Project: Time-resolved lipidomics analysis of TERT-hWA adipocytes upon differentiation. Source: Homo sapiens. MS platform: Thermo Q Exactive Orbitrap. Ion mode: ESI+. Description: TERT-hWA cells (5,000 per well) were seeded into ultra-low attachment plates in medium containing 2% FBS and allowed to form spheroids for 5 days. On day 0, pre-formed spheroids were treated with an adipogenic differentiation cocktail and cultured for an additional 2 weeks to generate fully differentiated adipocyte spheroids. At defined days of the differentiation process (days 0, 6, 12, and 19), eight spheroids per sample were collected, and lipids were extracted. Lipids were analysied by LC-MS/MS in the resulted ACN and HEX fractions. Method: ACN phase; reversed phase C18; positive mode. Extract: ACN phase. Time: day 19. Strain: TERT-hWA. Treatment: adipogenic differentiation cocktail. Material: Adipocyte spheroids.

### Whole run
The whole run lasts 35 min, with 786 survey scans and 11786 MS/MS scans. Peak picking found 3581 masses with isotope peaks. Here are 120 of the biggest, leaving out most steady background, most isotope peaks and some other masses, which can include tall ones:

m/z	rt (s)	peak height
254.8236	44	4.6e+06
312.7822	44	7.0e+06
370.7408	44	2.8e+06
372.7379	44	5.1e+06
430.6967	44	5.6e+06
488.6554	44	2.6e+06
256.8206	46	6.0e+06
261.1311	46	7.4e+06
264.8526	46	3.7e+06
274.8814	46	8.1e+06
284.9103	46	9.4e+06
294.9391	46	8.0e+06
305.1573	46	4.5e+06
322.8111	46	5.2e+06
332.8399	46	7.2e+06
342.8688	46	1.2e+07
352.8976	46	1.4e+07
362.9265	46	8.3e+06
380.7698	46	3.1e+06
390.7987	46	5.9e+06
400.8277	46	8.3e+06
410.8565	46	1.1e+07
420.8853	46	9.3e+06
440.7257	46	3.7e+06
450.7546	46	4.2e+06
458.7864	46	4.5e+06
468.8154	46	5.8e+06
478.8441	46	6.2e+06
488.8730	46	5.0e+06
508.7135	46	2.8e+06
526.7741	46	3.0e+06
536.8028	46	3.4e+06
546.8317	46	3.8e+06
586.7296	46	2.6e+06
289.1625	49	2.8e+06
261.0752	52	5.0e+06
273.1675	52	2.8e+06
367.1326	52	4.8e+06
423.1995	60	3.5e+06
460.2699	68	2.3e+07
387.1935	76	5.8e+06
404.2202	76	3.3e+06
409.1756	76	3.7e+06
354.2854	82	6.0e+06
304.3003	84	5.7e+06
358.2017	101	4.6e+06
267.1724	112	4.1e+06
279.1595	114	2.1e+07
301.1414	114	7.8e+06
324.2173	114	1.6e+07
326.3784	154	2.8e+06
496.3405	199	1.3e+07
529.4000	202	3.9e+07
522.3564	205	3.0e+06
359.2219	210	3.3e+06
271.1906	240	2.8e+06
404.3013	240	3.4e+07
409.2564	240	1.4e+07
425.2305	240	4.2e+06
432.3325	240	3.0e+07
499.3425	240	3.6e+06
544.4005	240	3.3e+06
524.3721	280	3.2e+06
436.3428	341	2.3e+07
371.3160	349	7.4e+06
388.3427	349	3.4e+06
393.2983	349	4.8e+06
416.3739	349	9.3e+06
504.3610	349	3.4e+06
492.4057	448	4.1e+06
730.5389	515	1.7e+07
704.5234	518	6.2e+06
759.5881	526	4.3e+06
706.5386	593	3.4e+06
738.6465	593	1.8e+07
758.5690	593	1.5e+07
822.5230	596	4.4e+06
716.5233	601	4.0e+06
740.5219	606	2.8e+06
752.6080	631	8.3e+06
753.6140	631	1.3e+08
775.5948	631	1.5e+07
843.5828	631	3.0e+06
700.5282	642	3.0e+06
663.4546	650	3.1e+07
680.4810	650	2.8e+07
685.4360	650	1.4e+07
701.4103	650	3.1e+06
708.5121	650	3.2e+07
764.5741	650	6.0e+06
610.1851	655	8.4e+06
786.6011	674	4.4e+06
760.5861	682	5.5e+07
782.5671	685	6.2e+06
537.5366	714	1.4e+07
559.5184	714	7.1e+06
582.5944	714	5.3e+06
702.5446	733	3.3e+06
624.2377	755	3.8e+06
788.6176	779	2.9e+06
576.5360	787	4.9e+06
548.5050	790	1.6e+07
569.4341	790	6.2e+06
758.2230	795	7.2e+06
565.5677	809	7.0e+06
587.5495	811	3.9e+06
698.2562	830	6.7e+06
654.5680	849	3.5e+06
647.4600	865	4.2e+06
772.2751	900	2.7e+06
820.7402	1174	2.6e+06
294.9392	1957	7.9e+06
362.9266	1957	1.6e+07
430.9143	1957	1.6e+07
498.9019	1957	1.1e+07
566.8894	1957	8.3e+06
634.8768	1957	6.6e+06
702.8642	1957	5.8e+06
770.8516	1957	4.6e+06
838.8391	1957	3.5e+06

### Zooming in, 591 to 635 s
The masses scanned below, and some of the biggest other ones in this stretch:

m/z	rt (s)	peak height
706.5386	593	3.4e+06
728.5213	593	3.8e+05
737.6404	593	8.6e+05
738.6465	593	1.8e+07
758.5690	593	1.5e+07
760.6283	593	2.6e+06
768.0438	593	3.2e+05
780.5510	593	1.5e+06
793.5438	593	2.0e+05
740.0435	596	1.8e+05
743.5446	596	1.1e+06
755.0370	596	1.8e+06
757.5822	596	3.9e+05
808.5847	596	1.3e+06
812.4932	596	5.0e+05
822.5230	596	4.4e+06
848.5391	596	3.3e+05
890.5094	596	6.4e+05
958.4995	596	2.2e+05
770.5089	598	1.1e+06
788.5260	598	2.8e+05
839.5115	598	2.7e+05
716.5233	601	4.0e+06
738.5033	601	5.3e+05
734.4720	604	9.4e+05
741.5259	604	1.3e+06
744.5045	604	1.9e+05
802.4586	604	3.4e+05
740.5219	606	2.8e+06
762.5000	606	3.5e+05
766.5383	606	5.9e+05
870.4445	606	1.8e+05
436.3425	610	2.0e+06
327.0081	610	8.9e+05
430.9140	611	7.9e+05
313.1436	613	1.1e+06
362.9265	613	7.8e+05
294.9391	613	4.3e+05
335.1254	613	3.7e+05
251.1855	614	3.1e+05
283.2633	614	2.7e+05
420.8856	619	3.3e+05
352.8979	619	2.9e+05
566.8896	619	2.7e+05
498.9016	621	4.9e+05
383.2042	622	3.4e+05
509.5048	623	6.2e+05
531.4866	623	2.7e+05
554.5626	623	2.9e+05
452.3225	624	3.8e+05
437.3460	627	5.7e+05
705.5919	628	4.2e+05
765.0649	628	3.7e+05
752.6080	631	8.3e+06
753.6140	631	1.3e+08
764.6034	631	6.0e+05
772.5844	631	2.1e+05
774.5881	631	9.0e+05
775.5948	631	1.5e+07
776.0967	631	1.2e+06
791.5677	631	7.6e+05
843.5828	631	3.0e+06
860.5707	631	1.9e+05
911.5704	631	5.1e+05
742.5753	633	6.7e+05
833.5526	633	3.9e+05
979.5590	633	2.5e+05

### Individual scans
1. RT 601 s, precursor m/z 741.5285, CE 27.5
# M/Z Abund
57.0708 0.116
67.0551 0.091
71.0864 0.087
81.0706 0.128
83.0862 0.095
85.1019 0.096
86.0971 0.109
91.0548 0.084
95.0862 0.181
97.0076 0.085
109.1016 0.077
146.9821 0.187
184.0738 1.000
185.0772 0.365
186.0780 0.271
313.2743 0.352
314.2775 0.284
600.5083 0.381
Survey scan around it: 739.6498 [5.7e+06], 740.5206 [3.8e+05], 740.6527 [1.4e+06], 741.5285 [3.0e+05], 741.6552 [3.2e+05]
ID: Composition C41H75NO8P+; not identified further. What was isolated is the M+1 isotope of that ion. (p = 0.97) The spectrum may be mixed.

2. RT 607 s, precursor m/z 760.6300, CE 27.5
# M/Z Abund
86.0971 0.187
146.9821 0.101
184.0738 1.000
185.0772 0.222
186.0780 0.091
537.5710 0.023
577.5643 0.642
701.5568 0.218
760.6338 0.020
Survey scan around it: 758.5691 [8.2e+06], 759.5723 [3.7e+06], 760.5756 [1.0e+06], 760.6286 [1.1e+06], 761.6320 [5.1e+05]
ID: By mass alone: 86.0971 C5H12N+. The spectrum may be mixed.

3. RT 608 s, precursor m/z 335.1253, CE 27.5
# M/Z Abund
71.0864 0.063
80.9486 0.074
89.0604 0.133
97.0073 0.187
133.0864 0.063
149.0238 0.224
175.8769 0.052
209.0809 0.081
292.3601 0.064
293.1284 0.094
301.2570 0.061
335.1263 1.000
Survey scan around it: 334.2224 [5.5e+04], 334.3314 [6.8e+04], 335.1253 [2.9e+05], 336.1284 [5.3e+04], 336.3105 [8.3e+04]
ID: Likely Benzyl butyl phthalate, CCCCOC(=O)c1ccccc1C(=O)OCc1ccccc1 or a close isomer (C19H20O4, [M+Na]+). (p = 0.76). Class: Benzene and substituted derivatives. Another ion of the same compound would help confirm this.
Annotated peaks:
  335.1263 C19H20NaO4+ (precursor)
  209.0809 C11H13O4+
  149.0238 C8H5O3+
  71.0864 C5H11+

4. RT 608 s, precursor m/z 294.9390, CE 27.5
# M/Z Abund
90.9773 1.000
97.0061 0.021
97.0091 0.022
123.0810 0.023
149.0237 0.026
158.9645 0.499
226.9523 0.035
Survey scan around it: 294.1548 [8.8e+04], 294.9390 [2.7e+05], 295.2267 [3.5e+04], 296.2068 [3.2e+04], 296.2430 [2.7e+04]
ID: Reads as salt cluster ion. (p = 0.80)

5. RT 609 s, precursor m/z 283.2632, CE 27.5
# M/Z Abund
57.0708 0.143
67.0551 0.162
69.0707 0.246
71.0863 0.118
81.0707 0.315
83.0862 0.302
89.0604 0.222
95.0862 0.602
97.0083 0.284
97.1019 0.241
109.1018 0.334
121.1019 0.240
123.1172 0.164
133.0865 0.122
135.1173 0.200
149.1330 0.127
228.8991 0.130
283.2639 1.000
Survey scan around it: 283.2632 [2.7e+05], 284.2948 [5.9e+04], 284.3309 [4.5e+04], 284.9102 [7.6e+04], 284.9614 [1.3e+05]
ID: C18H35O2+; most likely C18H34O2 as [M+H]+. No structure assigned. (p = 0.79).
Annotated peaks:
  283.2639 C18H35O2+ (precursor)
  149.1330 C11H17+
  135.1173 C10H15+
  123.1172 C9H15+
  121.1019 C9H13+
  109.1018 C8H13+
  97.1019 C7H13+
  95.0862 C7H11+
  83.0862 C6H11+
  81.0707 C6H9+
  71.0863 C5H11+
  69.0707 C5H9+
  67.0551 C5H7+
  57.0708 C4H9+

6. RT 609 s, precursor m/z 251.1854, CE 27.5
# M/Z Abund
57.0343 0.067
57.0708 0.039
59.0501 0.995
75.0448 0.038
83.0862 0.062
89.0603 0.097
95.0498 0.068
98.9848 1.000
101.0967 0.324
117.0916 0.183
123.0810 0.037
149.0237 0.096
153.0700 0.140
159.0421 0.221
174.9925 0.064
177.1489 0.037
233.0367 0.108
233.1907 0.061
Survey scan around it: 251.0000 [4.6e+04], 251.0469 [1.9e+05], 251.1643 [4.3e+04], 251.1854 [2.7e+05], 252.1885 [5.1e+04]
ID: C12H27O5+; most likely C12H26O5 as [M+H]+. No structure assigned. (p = 0.98) The spectrum may be mixed.
Chance of each structure for C12H26O5 [M+H]+:
  Tetrapropylene glycol, CC(O)COC(C)COC(C)COC(C)CO, p=31%
  1-[2-[2-(2-hydroxypropoxy)propoxy]propoxy]propan-2-ol, CC(O)COCC(C)OCC(C)OCC(C)O, p=6%
  3-[3-[3-(3-hydroxypropoxy)propoxy]propoxy]propan-1-ol, OCCCOCCCOCCCOCCCO, p=5%
  CC(O)COC(C)COCC(C)OCC(C)O, p=3%
  not listed, p=55%
Annotated peaks:
  117.0916 C6H13O2+
  101.0967 C6H13O+
  95.0498 C6H7O+
  89.0603 C4H9O2+
  83.0862 C6H11+
  59.0501 C3H7O+
  57.0343 C3H5O+

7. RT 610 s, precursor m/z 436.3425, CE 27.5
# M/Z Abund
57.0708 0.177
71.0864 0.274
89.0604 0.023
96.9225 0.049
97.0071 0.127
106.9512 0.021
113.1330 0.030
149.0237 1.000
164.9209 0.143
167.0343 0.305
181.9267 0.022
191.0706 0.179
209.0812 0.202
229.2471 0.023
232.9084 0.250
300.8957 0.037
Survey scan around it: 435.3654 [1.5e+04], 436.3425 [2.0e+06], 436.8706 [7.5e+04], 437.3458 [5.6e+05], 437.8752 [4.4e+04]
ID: [M+NH4]+ of C26H42O4; a weak lead is Diisononyl phthalate, CC(C)CCCCCCOC(=O)c1ccccc1C(=O)OCCCCCCC(C)C or something close to it. (p = 0.68).
Chance of each structure for C26H42O4 [M+NH4]+:
  Diisononyl phthalate, CC(C)CCCCCCOC(=O)c1ccccc1C(=O)OCCCCCCC(C)C, p=27%
  3-O-pentadecyl 1-O-propyl benzene-1,3-dicarboxylate, CCCCCCCCCCCCCCCOC(=O)c1cccc(C(=O)OCCC)c1, p=3%
  Dinonyl phthalate, CCCCCCCCCOC(=O)c1ccccc1C(=O)OCCCCCCCCC, p=3%
  Octyl decyl phthalate, CCCCCCCCCCOC(=O)c1ccccc1C(=O)OCCCCCCCC, p=3%
  not listed, p=64%
Annotated peaks:
  209.0812 C11H13O4+
  191.0706 C11H11O3+
  167.0343 C8H7O4+
  149.0237 C8H5O3+
  71.0864 C5H11+
  57.0708 C4H9+

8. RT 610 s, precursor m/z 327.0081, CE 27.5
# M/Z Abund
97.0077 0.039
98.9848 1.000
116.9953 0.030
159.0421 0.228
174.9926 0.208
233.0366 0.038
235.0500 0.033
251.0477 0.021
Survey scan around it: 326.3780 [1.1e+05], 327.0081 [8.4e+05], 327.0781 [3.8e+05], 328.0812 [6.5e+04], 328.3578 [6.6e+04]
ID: Best ion formula, uncertain: C9H19Cl3O4P+.

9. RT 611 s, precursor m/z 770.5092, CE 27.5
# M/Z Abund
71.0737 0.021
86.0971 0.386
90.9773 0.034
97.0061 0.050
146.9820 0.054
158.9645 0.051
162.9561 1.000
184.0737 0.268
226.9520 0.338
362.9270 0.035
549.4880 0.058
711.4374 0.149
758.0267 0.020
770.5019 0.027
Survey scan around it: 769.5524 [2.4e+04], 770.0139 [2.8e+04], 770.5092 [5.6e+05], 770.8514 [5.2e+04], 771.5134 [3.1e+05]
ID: Mass differences fit C3H9N to 711.4374. By mass alone: 86.0971 C5H12N+.

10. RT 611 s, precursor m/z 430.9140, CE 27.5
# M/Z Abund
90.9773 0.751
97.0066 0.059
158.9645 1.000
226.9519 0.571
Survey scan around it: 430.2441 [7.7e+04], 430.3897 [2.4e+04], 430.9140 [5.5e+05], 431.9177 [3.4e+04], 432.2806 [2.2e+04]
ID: Reads as salt cluster ion. (p = 0.84)

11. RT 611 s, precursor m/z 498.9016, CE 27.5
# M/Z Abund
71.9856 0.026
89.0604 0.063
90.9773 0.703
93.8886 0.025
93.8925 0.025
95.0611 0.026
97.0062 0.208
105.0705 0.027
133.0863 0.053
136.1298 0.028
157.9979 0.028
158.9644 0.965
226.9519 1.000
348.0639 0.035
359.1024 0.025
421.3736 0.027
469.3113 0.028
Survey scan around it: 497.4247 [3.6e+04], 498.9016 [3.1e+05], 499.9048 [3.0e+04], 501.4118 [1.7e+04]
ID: Reads as salt cluster ion. (p = 0.96)

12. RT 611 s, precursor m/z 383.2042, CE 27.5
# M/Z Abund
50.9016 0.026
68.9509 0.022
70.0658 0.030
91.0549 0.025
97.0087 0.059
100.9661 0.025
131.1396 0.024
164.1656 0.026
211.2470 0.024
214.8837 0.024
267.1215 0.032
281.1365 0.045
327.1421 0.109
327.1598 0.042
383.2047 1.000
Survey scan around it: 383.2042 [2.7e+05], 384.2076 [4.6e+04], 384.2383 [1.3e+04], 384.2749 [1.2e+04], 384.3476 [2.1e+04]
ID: Mass differences fit C4H8 to 327.1421. By mass alone: 91.0549 C7H7+, 70.0658 C4H8N+.

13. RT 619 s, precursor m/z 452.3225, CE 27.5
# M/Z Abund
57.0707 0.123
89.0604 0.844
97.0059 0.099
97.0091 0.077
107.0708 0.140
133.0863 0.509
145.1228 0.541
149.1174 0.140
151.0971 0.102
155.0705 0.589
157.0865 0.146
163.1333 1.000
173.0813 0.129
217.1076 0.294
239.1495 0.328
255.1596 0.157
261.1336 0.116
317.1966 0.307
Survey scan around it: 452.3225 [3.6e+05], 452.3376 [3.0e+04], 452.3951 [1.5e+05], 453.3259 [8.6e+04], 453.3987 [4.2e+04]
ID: [M+NH4]+ of C22H42O8, probably Bis[2-(2-butoxyethoxy)ethyl] hexandioate, CCCCOCCOCCOC(=O)CCCCC(=O)OCCOCCOCCCC. (p = 0.71).
Chance of each structure for C22H42O8 [M+NH4]+:
  Bis[2-(2-butoxyethoxy)ethyl] hexandioate, CCCCOCCOCCOC(=O)CCCCC(=O)OCCOCCOCCCC, p=71%
  not listed, p=29%
Annotated peaks:
  239.1495 C10H23O6+
  217.1076 C10H17O5+
  173.0813 C8H13O4+
  163.1333 C8H19O3+ (*OCCOCCOCCCC)
  157.0865 C8H13O3+
  155.0705 C8H11O3+
  151.0971 C6H15O4+
  149.1174 C7H17O3+
  145.1228 C8H17O2+ (*CCOCCOCCCC)
  133.0863 C6H13O3+
  107.0708 C4H11O3+
  89.0604 C4H9O2+
  57.0707 C4H9+ (*CCCC)

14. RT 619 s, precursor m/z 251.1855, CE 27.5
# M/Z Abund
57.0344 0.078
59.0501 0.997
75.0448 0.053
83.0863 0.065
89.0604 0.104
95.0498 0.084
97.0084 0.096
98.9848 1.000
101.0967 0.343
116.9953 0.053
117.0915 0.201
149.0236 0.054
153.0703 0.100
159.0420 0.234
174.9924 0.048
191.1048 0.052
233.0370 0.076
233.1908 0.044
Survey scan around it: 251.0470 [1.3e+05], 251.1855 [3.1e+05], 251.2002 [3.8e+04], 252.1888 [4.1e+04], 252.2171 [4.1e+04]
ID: C12H27O5+; most likely C12H26O5 as [M+H]+. No structure assigned. (p = 0.98). Class: Organooxygen compounds.
Chance of each structure for C12H26O5 [M+H]+:
  Tetrapropylene glycol, CC(O)COC(C)COC(C)COC(C)CO, p=31%
  1-[2-[2-(2-hydroxypropoxy)propoxy]propoxy]propan-2-ol, CC(O)COCC(C)OCC(C)OCC(C)O, p=6%
  3-[3-[3-(3-hydroxypropoxy)propoxy]propoxy]propan-1-ol, OCCCOCCCOCCCOCCCO, p=5%
  CC(O)COC(C)COCC(C)OCC(C)O, p=3%
  not listed, p=55%
Annotated peaks:
  117.0915 C6H13O2+
  101.0967 C6H13O+
  95.0498 C6H7O+
  89.0604 C4H9O2+
  83.0863 C6H11+
  75.0448 C3H7O2+
  59.0501 C3H7O+
  57.0344 C3H5O+

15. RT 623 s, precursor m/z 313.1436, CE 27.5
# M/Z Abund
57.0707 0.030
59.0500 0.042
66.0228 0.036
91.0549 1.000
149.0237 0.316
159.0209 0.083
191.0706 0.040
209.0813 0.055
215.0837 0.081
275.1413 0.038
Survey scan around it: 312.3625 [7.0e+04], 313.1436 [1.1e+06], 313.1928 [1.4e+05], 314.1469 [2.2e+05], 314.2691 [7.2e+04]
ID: Likely Benzyl butyl phthalate, CCCCOC(=O)c1ccccc1C(=O)OCc1ccccc1 or a close isomer (C19H20O4, [M+H]+). (p = 0.83).
Annotated peaks:
  209.0813 C11H13O4+
  191.0706 C11H11O3+
  149.0237 C8H5O3+
  91.0549 C7H7+
  59.0500 C3H7O+

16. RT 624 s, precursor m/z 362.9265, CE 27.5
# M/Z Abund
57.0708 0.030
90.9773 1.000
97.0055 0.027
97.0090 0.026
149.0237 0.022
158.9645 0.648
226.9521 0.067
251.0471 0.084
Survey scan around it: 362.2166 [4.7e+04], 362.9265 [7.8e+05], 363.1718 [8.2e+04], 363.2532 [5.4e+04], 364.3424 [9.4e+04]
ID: Reads as salt cluster ion. (p = 0.94)

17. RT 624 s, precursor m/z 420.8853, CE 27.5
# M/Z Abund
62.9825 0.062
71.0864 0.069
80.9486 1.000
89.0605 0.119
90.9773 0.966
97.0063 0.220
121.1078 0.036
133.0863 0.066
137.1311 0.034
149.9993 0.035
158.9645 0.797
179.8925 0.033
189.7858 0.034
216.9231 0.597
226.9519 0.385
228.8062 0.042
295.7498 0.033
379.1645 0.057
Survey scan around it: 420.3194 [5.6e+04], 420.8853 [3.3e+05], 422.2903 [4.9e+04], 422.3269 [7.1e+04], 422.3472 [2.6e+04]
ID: Reads as inorganic or metal-containing ion. (p = 0.80)

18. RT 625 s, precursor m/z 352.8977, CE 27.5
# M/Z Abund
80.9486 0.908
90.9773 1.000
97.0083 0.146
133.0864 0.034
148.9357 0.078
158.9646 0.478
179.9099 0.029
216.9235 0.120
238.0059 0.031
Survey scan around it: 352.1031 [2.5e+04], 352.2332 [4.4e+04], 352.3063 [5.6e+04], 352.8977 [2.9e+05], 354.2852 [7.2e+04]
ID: Reads as inorganic or metal-containing ion. (p = 0.80)

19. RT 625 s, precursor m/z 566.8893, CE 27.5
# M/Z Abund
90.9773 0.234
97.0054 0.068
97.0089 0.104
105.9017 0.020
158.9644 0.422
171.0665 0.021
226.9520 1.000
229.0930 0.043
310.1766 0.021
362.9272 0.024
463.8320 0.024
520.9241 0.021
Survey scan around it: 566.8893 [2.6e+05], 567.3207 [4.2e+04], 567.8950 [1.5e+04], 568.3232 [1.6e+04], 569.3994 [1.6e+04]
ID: Reads as salt cluster ion. (p = 0.80)

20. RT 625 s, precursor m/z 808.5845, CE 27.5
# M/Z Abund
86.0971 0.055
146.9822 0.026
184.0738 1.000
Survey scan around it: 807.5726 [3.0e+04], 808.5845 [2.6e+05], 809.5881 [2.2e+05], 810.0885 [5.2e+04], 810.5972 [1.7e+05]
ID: C46H83NO8P+; most likely C46H84NO9P as [M+H-H2O]+. No structure assigned. (p = 0.81).
Annotated peaks:
  184.0738 C5H15NO4P+
  86.0971 C5H12N+

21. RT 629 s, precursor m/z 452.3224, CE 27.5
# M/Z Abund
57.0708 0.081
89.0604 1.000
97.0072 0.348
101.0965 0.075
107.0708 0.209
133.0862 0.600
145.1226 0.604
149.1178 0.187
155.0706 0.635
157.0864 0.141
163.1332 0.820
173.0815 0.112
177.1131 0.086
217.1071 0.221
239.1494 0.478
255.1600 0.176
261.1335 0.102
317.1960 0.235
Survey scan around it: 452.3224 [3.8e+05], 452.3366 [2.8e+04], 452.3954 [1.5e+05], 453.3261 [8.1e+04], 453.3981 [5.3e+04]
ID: [M+NH4]+ of C22H42O8, probably Bis[2-(2-butoxyethoxy)ethyl] hexandioate, CCCCOCCOCCOC(=O)CCCCC(=O)OCCOCCOCCCC. (p = 0.71).
Chance of each structure for C22H42O8 [M+NH4]+:
  Bis[2-(2-butoxyethoxy)ethyl] hexandioate, CCCCOCCOCCOC(=O)CCCCC(=O)OCCOCCOCCCC, p=71%
  not listed, p=29%
Annotated peaks:
  239.1494 C10H23O6+
  217.1071 C10H17O5+
  177.1131 C8H17O4+
  173.0815 C8H13O4+
  163.1332 C8H19O3+ (*OCCOCCOCCCC)
  157.0864 C8H13O3+
  155.0706 C8H11O3+
  149.1178 C7H17O3+
  145.1226 C8H17O2+ (*CCOCCOCCCC)
  133.0862 C6H13O3+
  107.0708 C4H11O3+
  101.0965 C6H13O+ (*CCOCCCC)
  89.0604 C4H9O2+
  57.0708 C4H9+ (*CCCC)

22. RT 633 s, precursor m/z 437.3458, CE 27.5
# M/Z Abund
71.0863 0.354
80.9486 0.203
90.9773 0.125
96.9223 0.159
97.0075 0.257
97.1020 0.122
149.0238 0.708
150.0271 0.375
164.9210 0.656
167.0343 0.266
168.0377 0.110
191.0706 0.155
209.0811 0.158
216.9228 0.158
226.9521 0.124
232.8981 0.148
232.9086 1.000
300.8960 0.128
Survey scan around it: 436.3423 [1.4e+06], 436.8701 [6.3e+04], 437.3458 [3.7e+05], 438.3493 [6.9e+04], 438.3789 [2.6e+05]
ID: Composition C26H46NO4+; not identified further. What was isolated is the M+1 isotope of that ion.

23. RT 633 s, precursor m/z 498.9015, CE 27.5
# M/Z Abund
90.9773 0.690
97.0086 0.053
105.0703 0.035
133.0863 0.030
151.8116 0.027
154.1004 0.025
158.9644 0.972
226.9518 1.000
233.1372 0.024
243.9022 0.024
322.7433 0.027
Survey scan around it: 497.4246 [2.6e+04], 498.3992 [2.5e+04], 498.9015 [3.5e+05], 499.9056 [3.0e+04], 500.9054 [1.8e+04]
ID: Reads as salt cluster ion. (p = 0.96)

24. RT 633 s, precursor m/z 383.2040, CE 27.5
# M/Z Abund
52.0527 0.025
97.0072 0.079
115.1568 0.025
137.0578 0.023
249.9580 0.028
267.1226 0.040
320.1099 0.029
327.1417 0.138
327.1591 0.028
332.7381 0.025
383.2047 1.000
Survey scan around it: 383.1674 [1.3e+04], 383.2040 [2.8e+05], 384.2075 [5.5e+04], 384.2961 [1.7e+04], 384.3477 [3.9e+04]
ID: Composition C18H32NaO7+; not identified further. This scan alone may not settle the call.

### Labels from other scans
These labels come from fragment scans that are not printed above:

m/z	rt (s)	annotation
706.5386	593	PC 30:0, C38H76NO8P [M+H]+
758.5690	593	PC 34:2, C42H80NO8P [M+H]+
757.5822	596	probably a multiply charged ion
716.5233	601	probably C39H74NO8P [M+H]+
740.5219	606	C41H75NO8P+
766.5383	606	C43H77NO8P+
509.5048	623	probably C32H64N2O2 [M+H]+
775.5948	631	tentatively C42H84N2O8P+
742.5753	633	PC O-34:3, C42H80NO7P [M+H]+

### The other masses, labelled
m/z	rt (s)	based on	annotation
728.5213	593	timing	probably [M+Na]+ of the molecule that gives 706.5386 (PC 30:0)
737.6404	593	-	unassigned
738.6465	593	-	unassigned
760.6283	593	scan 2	unassigned
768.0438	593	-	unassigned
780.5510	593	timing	probably [M+Na]+ of the molecule that gives 758.5690 (PC 34:2)
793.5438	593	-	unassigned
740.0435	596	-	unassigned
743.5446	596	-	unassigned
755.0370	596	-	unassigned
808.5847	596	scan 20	probably C46H84NO9P [M+H-H2O]+
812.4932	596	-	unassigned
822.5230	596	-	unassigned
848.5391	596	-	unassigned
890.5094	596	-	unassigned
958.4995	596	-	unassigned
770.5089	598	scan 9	unassigned
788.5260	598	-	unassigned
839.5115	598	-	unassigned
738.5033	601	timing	probably [M+Na]+ of the molecule that gives 716.5233 (C39H74NO8P)
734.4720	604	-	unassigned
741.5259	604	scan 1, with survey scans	probably an isotope peak of 740.5219
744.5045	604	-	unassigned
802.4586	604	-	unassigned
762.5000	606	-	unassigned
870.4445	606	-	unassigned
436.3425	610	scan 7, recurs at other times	tentatively Diisononyl phthalate or an isomer, C26H42O4 [M+NH4]+, usually a lab contaminant (perhaps background, or a peak's tail)
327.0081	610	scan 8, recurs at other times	tentatively C9H19Cl3O4P+ (perhaps background, or a peak's tail)
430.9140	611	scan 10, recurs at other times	probably a salt cluster ion (perhaps background, or a peak's tail)
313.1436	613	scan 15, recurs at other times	likely Benzyl butyl phthalate or an isomer, C19H20O4 [M+H]+, usually a lab contaminant (perhaps background, or a peak's tail)
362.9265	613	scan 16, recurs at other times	probably a salt cluster ion (perhaps background, or a peak's tail)
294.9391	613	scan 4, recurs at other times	probably a salt cluster ion (perhaps background, or a peak's tail)
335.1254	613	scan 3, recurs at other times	likely Benzyl butyl phthalate or an isomer, C19H20O4 [M+Na]+, usually a lab contaminant (perhaps background, or a peak's tail)
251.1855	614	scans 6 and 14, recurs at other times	probably C12H26O5 [M+H]+ (the spectrum may be mixed) (perhaps background, or a peak's tail)
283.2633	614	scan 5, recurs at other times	probably C18H34O2 [M+H]+ (perhaps background, or a peak's tail)
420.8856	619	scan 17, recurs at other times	probably an inorganic or metal-containing ion (perhaps background, or a peak's tail)
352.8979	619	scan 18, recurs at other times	probably an inorganic or metal-containing ion (perhaps background, or a peak's tail)
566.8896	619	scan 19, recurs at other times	probably a salt cluster ion (perhaps background, or a peak's tail)
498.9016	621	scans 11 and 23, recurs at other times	probably a salt cluster ion (perhaps background, or a peak's tail)
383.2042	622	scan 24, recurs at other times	probably C18H32NaO7+ (perhaps background, or a peak's tail)
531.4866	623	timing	probably [M+Na]+ of the molecule that gives 509.5048 (C32H64N2O2)
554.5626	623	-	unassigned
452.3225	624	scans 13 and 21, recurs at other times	likely Bis[2-(2-butoxyethoxy)ethyl] hexandioate, C22H42O8 [M+NH4]+, usually a lab contaminant (perhaps background, or a peak's tail)
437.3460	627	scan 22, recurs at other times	perhaps an isotope peak of C26H46NO4+ (perhaps background, or a peak's tail)
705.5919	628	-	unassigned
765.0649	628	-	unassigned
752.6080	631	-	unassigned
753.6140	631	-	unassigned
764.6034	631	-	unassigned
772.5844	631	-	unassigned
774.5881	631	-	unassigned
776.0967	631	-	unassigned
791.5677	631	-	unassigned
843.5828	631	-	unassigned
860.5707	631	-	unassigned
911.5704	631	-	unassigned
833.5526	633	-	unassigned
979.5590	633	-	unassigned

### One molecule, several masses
- At 593 s, 2 masses probably come from one molecule, PC 34:2 (C42H80NO8P): 758.5690 [M+H]+ and 780.5510 [M+Na]+.
- At 593 s, 2 masses probably come from one molecule, PC 30:0 (C38H76NO8P): 706.5386 [M+H]+ and 728.5213 [M+Na]+.
- At 601 s, 2 masses probably come from one molecule, C39H74NO8P: 716.5233 [M+H]+ and 738.5033 [M+Na]+.
- At 623 s, 2 masses probably come from one molecule, C32H64N2O2: 509.5048 [M+H]+ and 531.4866 [M+Na]+.